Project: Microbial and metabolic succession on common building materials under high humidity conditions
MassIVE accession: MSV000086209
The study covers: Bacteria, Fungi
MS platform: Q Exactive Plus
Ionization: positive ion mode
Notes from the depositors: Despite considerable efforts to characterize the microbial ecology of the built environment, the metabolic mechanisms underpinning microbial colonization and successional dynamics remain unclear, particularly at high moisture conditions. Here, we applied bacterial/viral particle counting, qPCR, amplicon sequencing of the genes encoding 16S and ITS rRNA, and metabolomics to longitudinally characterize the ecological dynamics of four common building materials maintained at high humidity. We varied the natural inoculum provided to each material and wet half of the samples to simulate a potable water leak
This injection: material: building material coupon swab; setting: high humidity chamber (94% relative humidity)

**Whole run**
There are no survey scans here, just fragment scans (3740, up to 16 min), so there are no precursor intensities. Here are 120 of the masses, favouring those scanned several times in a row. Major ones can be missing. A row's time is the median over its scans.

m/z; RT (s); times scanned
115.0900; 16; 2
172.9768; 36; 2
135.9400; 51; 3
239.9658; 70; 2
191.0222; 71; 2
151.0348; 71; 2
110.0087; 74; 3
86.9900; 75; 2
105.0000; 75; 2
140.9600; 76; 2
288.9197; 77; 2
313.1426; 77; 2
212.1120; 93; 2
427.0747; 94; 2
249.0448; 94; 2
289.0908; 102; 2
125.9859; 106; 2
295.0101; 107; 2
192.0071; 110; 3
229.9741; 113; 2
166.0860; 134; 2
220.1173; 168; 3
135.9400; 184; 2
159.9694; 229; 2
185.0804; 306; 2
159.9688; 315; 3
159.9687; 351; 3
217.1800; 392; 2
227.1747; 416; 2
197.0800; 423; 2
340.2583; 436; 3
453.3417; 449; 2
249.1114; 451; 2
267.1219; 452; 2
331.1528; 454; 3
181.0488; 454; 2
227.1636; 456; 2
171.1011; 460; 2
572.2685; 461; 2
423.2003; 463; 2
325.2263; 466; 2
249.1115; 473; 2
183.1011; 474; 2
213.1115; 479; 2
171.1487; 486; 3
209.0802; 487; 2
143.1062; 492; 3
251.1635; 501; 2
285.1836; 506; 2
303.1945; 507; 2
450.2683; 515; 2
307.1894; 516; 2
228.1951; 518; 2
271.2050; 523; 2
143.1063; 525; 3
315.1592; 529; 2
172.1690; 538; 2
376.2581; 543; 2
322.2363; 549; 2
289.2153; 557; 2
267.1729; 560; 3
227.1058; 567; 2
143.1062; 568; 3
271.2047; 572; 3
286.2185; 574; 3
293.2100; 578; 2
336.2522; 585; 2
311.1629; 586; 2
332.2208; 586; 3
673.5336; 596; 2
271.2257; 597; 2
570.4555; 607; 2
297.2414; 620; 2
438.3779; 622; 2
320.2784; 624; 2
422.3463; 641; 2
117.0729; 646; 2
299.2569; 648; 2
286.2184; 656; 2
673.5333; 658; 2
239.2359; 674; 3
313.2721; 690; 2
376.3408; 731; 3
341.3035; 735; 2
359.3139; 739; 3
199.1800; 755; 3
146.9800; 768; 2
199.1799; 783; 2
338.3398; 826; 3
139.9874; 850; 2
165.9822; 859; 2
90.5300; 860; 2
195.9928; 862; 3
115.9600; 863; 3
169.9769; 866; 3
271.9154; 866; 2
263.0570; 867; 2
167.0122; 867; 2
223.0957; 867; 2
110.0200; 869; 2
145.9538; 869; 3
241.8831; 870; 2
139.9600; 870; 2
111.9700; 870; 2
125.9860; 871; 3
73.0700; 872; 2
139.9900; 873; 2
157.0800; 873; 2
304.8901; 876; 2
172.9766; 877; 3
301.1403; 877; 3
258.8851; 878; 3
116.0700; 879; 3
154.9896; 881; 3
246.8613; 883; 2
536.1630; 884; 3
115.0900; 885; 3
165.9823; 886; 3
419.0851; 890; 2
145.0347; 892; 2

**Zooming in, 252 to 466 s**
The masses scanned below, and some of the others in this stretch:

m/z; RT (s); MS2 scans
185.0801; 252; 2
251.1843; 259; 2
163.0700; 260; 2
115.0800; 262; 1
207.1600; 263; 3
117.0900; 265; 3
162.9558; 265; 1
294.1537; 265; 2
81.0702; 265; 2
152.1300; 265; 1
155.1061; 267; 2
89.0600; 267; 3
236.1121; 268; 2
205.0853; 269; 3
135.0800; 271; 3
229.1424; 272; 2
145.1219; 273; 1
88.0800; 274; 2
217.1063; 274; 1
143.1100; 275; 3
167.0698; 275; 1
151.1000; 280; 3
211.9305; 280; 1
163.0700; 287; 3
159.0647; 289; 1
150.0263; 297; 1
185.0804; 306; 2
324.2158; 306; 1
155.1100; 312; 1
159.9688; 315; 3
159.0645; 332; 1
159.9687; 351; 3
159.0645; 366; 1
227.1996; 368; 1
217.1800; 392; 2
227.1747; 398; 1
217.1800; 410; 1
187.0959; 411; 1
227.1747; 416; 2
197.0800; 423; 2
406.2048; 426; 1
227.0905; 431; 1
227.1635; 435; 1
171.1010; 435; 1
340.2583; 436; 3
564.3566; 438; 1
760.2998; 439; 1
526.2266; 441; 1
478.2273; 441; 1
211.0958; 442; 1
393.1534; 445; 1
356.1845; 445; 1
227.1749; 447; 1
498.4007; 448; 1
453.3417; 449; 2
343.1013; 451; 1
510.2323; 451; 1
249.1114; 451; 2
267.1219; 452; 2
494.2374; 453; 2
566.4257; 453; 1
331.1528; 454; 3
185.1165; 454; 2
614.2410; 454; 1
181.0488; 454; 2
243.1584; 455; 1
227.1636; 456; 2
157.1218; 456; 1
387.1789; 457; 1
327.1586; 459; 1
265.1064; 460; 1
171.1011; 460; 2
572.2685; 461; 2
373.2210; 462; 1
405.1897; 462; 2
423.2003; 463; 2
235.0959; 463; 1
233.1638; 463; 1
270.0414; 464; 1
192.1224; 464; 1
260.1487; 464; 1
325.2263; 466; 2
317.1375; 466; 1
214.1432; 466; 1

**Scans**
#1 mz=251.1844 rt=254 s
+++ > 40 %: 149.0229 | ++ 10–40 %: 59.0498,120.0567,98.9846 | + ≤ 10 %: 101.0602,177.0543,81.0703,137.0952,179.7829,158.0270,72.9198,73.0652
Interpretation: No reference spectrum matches. Formula: undetermined. Fragments with one fitting formula: 59.0498 C3H7O+.

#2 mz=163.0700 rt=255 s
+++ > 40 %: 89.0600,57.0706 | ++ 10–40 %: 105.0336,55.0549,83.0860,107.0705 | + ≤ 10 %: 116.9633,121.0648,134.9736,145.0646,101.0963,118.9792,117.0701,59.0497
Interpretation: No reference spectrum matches. Formula: undetermined. Fragments with one fitting formula: 107.0705 C4H11O3+, 89.0600 C4H9O2+. Commonly read as 89.0600 (polyethylene glycol unit), though other structures fit.

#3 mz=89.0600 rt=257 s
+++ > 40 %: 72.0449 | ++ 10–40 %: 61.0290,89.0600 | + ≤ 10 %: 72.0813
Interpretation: The ion is C4H9O2+. This scan alone may not settle the call. Some main peaks are unassigned, so the spectrum may be mixed.

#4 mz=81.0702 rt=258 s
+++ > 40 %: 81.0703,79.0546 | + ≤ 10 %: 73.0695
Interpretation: Best ion formula, uncertain: C6H9+.

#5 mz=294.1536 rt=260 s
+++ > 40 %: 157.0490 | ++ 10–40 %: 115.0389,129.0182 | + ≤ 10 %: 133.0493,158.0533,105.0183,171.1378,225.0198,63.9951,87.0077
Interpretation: Likely Triethyl citrate, CCOC(=O)CC(O)(CC(=O)OCC)C(=O)OCC (C12H20O7, [M+NH4]+). Estimated probability 0.88.
Peaks:
  115.0389 = C5H7O3+
  129.0182 = C5H5O4+
  133.0493 = C5H9O4+
  157.0490 = C7H9O4+
Structure candidates for C12H20O7 [M+NH4]+, most likely first:
  Triethyl citrate, CCOC(=O)CC(O)(CC(=O)OCC)C(=O)OCC (88%)
  something else (12%)

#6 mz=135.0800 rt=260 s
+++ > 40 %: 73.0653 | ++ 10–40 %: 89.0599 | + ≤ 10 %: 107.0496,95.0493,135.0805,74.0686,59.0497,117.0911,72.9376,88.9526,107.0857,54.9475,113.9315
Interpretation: The ion is C9H11O+.

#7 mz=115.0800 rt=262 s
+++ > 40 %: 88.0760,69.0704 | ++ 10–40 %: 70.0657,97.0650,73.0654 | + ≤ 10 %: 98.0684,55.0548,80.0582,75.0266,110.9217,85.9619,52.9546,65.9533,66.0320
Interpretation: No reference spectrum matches. Formula: undetermined.

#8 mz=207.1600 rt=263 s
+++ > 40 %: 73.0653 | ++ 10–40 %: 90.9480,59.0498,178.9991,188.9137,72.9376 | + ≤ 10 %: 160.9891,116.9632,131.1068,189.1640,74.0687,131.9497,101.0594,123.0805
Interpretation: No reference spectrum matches. Formula: undetermined. Fragments with one fitting formula: 73.0653 C4H9O+, 59.0498 C3H7O+.

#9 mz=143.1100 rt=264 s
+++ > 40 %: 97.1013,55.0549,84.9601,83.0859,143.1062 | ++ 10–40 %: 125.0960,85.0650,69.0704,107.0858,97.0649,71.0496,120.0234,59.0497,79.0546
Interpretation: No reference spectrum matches. Formula: undetermined.

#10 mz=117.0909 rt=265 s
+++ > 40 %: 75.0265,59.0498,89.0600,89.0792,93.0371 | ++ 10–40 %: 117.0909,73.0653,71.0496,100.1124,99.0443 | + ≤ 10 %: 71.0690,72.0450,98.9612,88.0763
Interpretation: The ion is C6H13O2+. Some main peaks are unassigned, so the spectrum may be mixed.

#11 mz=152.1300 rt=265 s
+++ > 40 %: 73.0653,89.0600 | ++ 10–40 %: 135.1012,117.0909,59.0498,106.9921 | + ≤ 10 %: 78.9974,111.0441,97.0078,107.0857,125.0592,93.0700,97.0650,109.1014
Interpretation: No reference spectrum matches. Formula: undetermined. Fragments with one fitting formula: 107.0857 C8H11+, 93.0700 C7H9+.

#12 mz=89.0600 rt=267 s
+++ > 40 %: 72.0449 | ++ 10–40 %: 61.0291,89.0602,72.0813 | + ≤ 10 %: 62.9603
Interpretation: The ion is C4H9O2+. This scan alone may not settle the call. Some main peaks are unassigned, so the spectrum may be mixed.

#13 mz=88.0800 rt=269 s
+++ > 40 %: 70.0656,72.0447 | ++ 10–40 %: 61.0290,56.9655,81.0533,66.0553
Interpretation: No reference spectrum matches. Formula: undetermined.

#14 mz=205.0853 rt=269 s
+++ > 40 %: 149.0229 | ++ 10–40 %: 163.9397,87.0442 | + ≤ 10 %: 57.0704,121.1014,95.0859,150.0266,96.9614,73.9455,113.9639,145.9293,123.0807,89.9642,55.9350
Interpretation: [M+H-H2O]+ of C12H14O4; best candidate, uncertain: Monobutyl phthalate, CCCCOC(=O)c1ccccc1C(=O)O. Estimated probability 0.64.
Peaks:
  57.0704 = C4H9+
  87.0442 = C4H7O2+
  149.0229 = C8H5O3+ loss of C4H8
Structure candidates for C12H14O4 [M+H-H2O]+, most likely first:
  Monobutyl phthalate, CCCCOC(=O)c1ccccc1C(=O)O (64%)
  something else (36%)

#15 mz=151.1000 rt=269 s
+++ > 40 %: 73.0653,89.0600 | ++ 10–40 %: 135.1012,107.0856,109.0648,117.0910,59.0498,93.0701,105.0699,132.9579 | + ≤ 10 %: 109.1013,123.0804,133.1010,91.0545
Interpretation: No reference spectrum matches. Formula: undetermined. Fragments with one fitting formula: 109.1013 C8H13+, 107.0856 C8H11+, 105.0699 C8H9+, 93.0701 C7H9+, 91.0545 C7H7+.

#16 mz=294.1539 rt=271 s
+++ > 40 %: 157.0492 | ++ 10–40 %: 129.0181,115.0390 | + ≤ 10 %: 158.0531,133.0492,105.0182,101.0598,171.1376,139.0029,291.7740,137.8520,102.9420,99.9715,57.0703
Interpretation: Likely Triethyl citrate, CCOC(=O)CC(O)(CC(=O)OCC)C(=O)OCC (C12H20O7, [M+NH4]+). Estimated probability 0.88.
Peaks:
  115.0390 = C5H7O3+
  129.0181 = C5H5O4+
  157.0492 = C7H9O4+
Structure candidates for C12H20O7 [M+NH4]+, most likely first:
  Triethyl citrate, CCOC(=O)CC(O)(CC(=O)OCC)C(=O)OCC (88%)
  something else (12%)

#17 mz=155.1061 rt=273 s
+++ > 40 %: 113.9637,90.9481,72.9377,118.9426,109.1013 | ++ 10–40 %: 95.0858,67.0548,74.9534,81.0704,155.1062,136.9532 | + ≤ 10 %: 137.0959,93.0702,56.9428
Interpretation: Ion C9H15O2+, likely [M+H]+ of C9H14O2; structure open. Some main peaks are unassigned, so the spectrum may be mixed.

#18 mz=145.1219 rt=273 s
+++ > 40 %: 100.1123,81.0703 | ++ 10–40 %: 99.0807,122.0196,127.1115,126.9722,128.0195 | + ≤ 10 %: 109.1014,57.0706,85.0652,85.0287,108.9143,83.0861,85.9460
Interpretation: Ion C8H17O2+, likely [M+H]+ of C8H16O2; structure open. Some main peaks are unassigned, so the spectrum may be mixed.

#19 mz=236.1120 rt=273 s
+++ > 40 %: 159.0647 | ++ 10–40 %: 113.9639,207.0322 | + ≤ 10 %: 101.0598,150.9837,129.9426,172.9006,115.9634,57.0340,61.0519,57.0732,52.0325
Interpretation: [M+NH4]+ of C9H14O6; best candidate, uncertain: triacetin, CC(=O)OCC(COC(C)=O)OC(C)=O. Estimated probability 0.56.
Peaks:
  57.0340 = C3H5O+
  101.0598 = C5H9O2+
  159.0647 = C7H11O4+ loss of C2H7NO2
Structure candidates for C9H14O6 [M+NH4]+, most likely first:
  triacetin, CC(=O)OCC(COC(C)=O)OC(C)=O (56%)
  1,1-diacetyloxypropan-2-yl acetate, CC(=O)OC(C)C(OC(C)=O)OC(C)=O (8%)
  something else (36%)

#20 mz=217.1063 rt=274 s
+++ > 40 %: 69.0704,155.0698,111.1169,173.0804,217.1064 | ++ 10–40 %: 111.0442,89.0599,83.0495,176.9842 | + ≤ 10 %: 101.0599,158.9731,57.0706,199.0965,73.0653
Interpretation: Ion C10H17O5+, likely [M+H]+ of C10H16O5; structure open. Estimated probability 0.88.
Peaks:
  57.0706 = C4H9+
  69.0704 = C5H9+
  73.0653 = C4H9O+
  83.0495 = C5H7O+
  89.0599 = C4H9O2+
  101.0599 = C5H9O2+
  111.0442 = C6H7O2+
  111.1169 = C8H15+
  155.0698 = C8H11O3+ loss of C2H6O2
  173.0804 = C8H13O4+ loss of C2H4O
  199.0965 = C10H15O4+ loss of H2O
  217.1064 = C10H17O5+ precursor

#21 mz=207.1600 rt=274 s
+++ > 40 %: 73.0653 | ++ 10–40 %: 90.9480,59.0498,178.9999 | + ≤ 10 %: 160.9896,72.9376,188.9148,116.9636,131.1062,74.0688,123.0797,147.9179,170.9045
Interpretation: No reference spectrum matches. Formula: undetermined. Fragments with one fitting formula: 73.0653 C4H9O+, 59.0498 C3H7O+.

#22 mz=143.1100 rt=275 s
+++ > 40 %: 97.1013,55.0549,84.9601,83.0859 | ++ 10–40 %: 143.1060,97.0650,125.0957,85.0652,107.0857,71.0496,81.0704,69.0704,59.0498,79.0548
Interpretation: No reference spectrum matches. Formula: undetermined.

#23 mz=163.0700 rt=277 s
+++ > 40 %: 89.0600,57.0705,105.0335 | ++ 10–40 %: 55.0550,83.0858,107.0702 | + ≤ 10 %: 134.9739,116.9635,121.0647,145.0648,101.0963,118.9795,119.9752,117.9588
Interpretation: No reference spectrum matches. Formula: undetermined. Fragments with one fitting formula: 107.0702 C4H11O3+, 89.0600 C4H9O2+. Commonly read as 89.0600 (polyethylene glycol unit), though other structures fit.

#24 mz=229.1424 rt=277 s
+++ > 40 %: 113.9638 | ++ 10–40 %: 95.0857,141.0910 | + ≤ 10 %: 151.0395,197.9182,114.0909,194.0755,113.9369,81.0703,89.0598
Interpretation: Best ion formula, uncertain: C12H21O4+. Another ion of the same compound would help confirm this. Some main peaks are unassigned, so the spectrum may be mixed.

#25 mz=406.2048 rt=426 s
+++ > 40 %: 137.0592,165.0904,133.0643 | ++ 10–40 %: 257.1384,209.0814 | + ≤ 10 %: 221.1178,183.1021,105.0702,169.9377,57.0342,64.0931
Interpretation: Ion C18H32NO9+, likely [M+NH4]+ of C18H28O9; structure open. Estimated probability 0.99.
Peaks:
  57.0342 = C3H5O+
  105.0702 = C8H9+
  133.0643 = C9H9O+
  137.0592 = C8H9O2+
  165.0904 = C10H13O2+
  183.1021 = C10H15O3+
  209.0814 = C11H13O4+
  221.1178 = C13H17O3+
  257.1384 = C13H21O5+
Structure candidates for C18H28O9 [M+NH4]+, most likely first:
  COc1cc(CCCO)ccc1OC(CO)COC1OCC(O)C(O)C1O (48%)
  something else (52%)

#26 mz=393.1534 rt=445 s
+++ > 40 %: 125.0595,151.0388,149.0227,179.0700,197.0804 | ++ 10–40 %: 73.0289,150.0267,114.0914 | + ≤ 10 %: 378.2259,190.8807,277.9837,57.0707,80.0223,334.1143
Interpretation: The ion is C20H25O8+. Estimated probability 1.00.
Peaks:
  57.0707 = C4H9+
  73.0289 = C3H5O2+
  125.0595 = C7H9O2+
  149.0227 = C8H5O3+
  151.0388 = C8H7O3+
  179.0700 = C10H11O3+
  197.0804 = C10H13O4+

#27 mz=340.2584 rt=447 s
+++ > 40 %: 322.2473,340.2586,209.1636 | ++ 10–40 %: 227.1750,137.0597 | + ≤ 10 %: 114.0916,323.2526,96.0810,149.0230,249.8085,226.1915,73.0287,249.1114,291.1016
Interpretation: Ion C18H34N3O3+, likely [M+H]+ of C18H33N3O3; structure open. Estimated probability 0.85.
Peaks:
  73.0287 = C3H5O2+
  96.0810 = C6H10N+
  114.0916 = C6H12NO+
  137.0597 = C8H9O2+
  149.0230 = C8H5O3+
  209.1636 = C12H21N2O+
  226.1915 = C12H24N3O+
  227.1750 = C12H23N2O2+
  322.2473 = C18H32N3O2+ loss of H2O
  340.2586 = C18H34N3O3+ precursor
Structure candidates, most likely first:
  O=C1CCCCCNC(=O)CCCCCNC(=O)CCCCCN1 as [M+H]+ (44%)
  5-[4,6-bis(5-hydroxypentyl)-1,3,5-triazin-2-yl]pentan-1-ol, OCCCCCc1nc(CCCCCO)nc(CCCCCO)n1 as [M+H]+ (4%)
  6-[6-(6-aminohexanoylamino)hexanoylamino]hexanoic acid, NCCCCCC(=O)NCCCCCC(=O)NCCCCCC(=O)O as [M+H-H2O]+ (3%)
  something else (49%)

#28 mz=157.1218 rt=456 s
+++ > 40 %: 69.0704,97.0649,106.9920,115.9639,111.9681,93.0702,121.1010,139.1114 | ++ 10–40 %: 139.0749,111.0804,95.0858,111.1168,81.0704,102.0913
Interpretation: Ion C9H17O2+, likely [M+H]+ of C9H16O2; structure open. Estimated probability 0.89.
Peaks:
  69.0704 = C5H9+ loss of C4H8O2
  81.0704 = C6H9+ loss of C3H8O2
  93.0702 = C7H9+
  95.0858 = C7H11+ loss of C2H6O2
  97.0649 = C6H9O+ loss of C3H8O
  111.0804 = C7H11O+ loss of C2H6O
  111.1168 = C8H15+ loss of CH2O2
  121.1010 = C9H13+ loss of 2 H2O
  139.1114 = C9H15O+ loss of H2O

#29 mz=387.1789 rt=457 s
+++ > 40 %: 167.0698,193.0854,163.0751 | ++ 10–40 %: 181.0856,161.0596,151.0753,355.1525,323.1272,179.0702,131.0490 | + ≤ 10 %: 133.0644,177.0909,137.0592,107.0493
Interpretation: The ion is C22H27O6+. Estimated probability 0.95.
Peaks:
  107.0493 = C7H7O+
  131.0490 = C9H7O+
  133.0644 = C9H9O+
  137.0592 = C8H9O2+
  151.0753 = C9H11O2+
  161.0596 = C10H9O2+
  163.0751 = C10H11O2+
  167.0698 = C9H11O3+
  177.0909 = C11H13O2+
  179.0702 = C10H11O3+
  181.0856 = C10H13O3+
  193.0854 = C11H13O3+
  323.1272 = C20H19O4+
  355.1525 = C21H23O5+ loss of CH4O
Structure candidates for C22H28O7 [M+H-H2O]+, most likely first:
  COCC=Cc1ccc(OC(CO)Cc2cc(OC)c(O)c(OC)c2)c(OC)c1 (in silico) (12%)
  COCC=Cc1ccc(OC(COC)C(O)c2ccc(O)c(OC)c2)c(OC)c1 (8%)
  something else (80%)

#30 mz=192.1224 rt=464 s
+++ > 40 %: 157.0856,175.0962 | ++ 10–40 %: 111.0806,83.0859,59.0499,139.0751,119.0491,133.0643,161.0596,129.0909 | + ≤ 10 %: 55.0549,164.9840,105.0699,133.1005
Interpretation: Ion C8H18NO4+, likely [M+NH4]+ of C8H14O4; structure open. Estimated probability 0.99.
Peaks:
  55.0549 = C4H7+
  59.0499 = C3H7O+
  83.0859 = C6H11+
  111.0806 = C7H11O+
  129.0909 = C7H13O2+ loss of CH5NO2
  139.0751 = C8H11O2+ loss of 2 H2O + NH3
  157.0856 = C8H13O3+ loss of H2O + NH3
  175.0962 = C8H15O4+ loss of NH3

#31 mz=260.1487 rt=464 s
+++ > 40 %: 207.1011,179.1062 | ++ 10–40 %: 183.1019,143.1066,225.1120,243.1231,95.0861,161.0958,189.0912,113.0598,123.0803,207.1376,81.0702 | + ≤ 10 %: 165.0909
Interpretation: The ion is C12H22NO5+. Estimated probability 1.00.
Peaks:
  81.0702 = C6H9+
  95.0861 = C7H11+
  113.0598 = C6H9O2+
  123.0803 = C8H11O+
  143.1066 = C8H15O2+
  161.0958 = C11H13O+
  165.0909 = C10H13O2+
  179.1062 = C11H15O2+
  183.1019 = C10H15O3+ loss of C2H7NO2
  189.0912 = C12H13O2+
  207.1011 = C12H15O3+ loss of 2 H2O + NH3
  225.1120 = C12H17O4+ loss of H2O + NH3
  243.1231 = C12H19O5+ loss of NH3

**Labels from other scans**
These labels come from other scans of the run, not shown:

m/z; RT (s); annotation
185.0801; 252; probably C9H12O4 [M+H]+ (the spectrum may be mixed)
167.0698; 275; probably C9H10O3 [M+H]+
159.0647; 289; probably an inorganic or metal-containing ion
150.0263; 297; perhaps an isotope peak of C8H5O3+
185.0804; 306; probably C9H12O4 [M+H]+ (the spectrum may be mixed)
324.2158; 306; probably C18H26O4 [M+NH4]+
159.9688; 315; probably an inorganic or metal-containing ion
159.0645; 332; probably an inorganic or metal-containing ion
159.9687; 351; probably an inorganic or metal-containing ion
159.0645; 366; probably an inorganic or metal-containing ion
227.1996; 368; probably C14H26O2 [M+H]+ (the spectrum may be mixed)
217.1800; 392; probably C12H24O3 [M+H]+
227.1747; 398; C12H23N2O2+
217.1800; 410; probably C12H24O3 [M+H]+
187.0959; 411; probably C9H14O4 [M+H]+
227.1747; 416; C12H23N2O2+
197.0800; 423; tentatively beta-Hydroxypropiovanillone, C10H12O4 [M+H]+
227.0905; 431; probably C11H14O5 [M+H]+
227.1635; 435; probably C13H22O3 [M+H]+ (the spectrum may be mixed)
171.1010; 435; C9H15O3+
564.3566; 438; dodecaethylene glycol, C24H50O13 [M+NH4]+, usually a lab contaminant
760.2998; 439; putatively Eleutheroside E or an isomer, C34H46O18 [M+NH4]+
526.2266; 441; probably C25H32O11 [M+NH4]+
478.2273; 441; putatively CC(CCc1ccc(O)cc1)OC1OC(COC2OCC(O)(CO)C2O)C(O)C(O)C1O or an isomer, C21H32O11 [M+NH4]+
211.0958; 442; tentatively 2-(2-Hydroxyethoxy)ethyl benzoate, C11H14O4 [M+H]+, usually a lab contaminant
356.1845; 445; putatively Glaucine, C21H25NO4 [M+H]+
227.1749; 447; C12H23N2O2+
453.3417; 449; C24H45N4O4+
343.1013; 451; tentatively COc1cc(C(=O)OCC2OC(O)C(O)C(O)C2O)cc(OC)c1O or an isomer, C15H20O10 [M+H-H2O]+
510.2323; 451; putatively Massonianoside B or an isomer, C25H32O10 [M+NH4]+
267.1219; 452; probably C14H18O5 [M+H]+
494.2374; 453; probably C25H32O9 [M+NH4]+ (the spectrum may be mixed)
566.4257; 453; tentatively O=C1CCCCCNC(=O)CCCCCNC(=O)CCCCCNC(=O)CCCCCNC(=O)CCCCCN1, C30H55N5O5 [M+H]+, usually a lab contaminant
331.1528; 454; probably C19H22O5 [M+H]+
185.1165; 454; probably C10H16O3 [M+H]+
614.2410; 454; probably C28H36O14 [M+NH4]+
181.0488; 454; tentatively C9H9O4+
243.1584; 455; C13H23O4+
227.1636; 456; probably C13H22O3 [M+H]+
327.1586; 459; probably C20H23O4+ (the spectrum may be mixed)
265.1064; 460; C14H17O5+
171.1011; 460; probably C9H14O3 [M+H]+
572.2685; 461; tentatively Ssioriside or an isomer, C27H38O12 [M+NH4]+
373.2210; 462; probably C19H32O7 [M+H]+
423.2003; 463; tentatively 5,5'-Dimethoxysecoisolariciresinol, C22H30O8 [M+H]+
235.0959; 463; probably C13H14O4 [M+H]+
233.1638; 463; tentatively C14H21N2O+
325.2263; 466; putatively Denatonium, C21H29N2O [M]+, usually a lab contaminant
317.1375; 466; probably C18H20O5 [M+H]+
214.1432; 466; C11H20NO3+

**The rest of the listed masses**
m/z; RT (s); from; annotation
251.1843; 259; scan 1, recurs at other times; no label (perhaps background, or a peak's tail)
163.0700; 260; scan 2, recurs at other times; no label (perhaps background, or a peak's tail)
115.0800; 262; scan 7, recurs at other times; no label (perhaps background, or a peak's tail)
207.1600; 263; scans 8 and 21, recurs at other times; no label (perhaps background, or a peak's tail)
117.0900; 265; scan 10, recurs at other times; probably C6H13O2+ (the spectrum may be mixed) (perhaps background, or a peak's tail)
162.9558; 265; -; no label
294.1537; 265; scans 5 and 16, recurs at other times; likely Triethyl citrate, C12H20O7 [M+NH4]+, usually a lab contaminant (perhaps background, or a peak's tail)
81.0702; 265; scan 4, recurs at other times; tentatively C6H9+ (perhaps background, or a peak's tail)
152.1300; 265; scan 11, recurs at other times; no label (perhaps background, or a peak's tail)
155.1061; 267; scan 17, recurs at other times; probably C9H14O2 [M+H]+ (the spectrum may be mixed) (perhaps background, or a peak's tail)
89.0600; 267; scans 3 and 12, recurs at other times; probably C4H9O2+ (the spectrum may be mixed) (perhaps background, or a peak's tail)
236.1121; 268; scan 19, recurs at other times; tentatively triacetin, C9H14O6 [M+NH4]+ (perhaps background, or a peak's tail)
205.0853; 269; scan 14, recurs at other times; tentatively Monobutyl phthalate, C12H14O4 [M+H-H2O]+, usually a lab contaminant (perhaps background, or a peak's tail)
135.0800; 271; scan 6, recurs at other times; probably C9H11O+ (perhaps background, or a peak's tail)
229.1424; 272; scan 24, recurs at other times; tentatively C12H21O4+ (the spectrum may be mixed) (perhaps background, or a peak's tail)
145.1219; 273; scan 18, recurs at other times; probably C8H16O2 [M+H]+ (the spectrum may be mixed) (perhaps background, or a peak's tail)
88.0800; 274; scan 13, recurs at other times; no label (perhaps background, or a peak's tail)
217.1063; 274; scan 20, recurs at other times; probably C10H16O5 [M+H]+ (perhaps background, or a peak's tail)
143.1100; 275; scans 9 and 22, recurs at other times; no label (perhaps background, or a peak's tail)
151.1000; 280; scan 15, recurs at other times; no label (perhaps background, or a peak's tail)
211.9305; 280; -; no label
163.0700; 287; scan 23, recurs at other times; no label (perhaps background, or a peak's tail)
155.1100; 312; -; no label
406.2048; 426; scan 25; probably C18H28O9 [M+NH4]+
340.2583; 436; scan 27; probably C18H33N3O3 [M+H]+
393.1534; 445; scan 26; C20H25O8+
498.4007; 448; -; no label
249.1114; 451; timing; probably [M+H-H2O]+ of the molecule that gives 267.1219 (C14H18O5)
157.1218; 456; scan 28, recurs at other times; probably C9H16O2 [M+H]+ (perhaps background, or a peak's tail)
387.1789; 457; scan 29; C22H27O6+
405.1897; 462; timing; probably [M+H-H2O]+ of the molecule that gives 423.2003 (tentatively 5,5'-Dimethoxysecoisolariciresinol)
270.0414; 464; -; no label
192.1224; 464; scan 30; probably C8H14O4 [M+NH4]+
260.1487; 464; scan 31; C12H22NO5+

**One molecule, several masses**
- At 452 s, 2 masses probably come from one molecule, C14H18O5: 267.1219 [M+H]+ and 249.1114 [M+H-H2O]+.
- At 463 s, 2 masses probably come from one molecule, tentatively 5,5'-Dimethoxysecoisolariciresinol (C22H30O8): 423.2003 [M+H]+ and 405.1897 [M+H-H2O]+.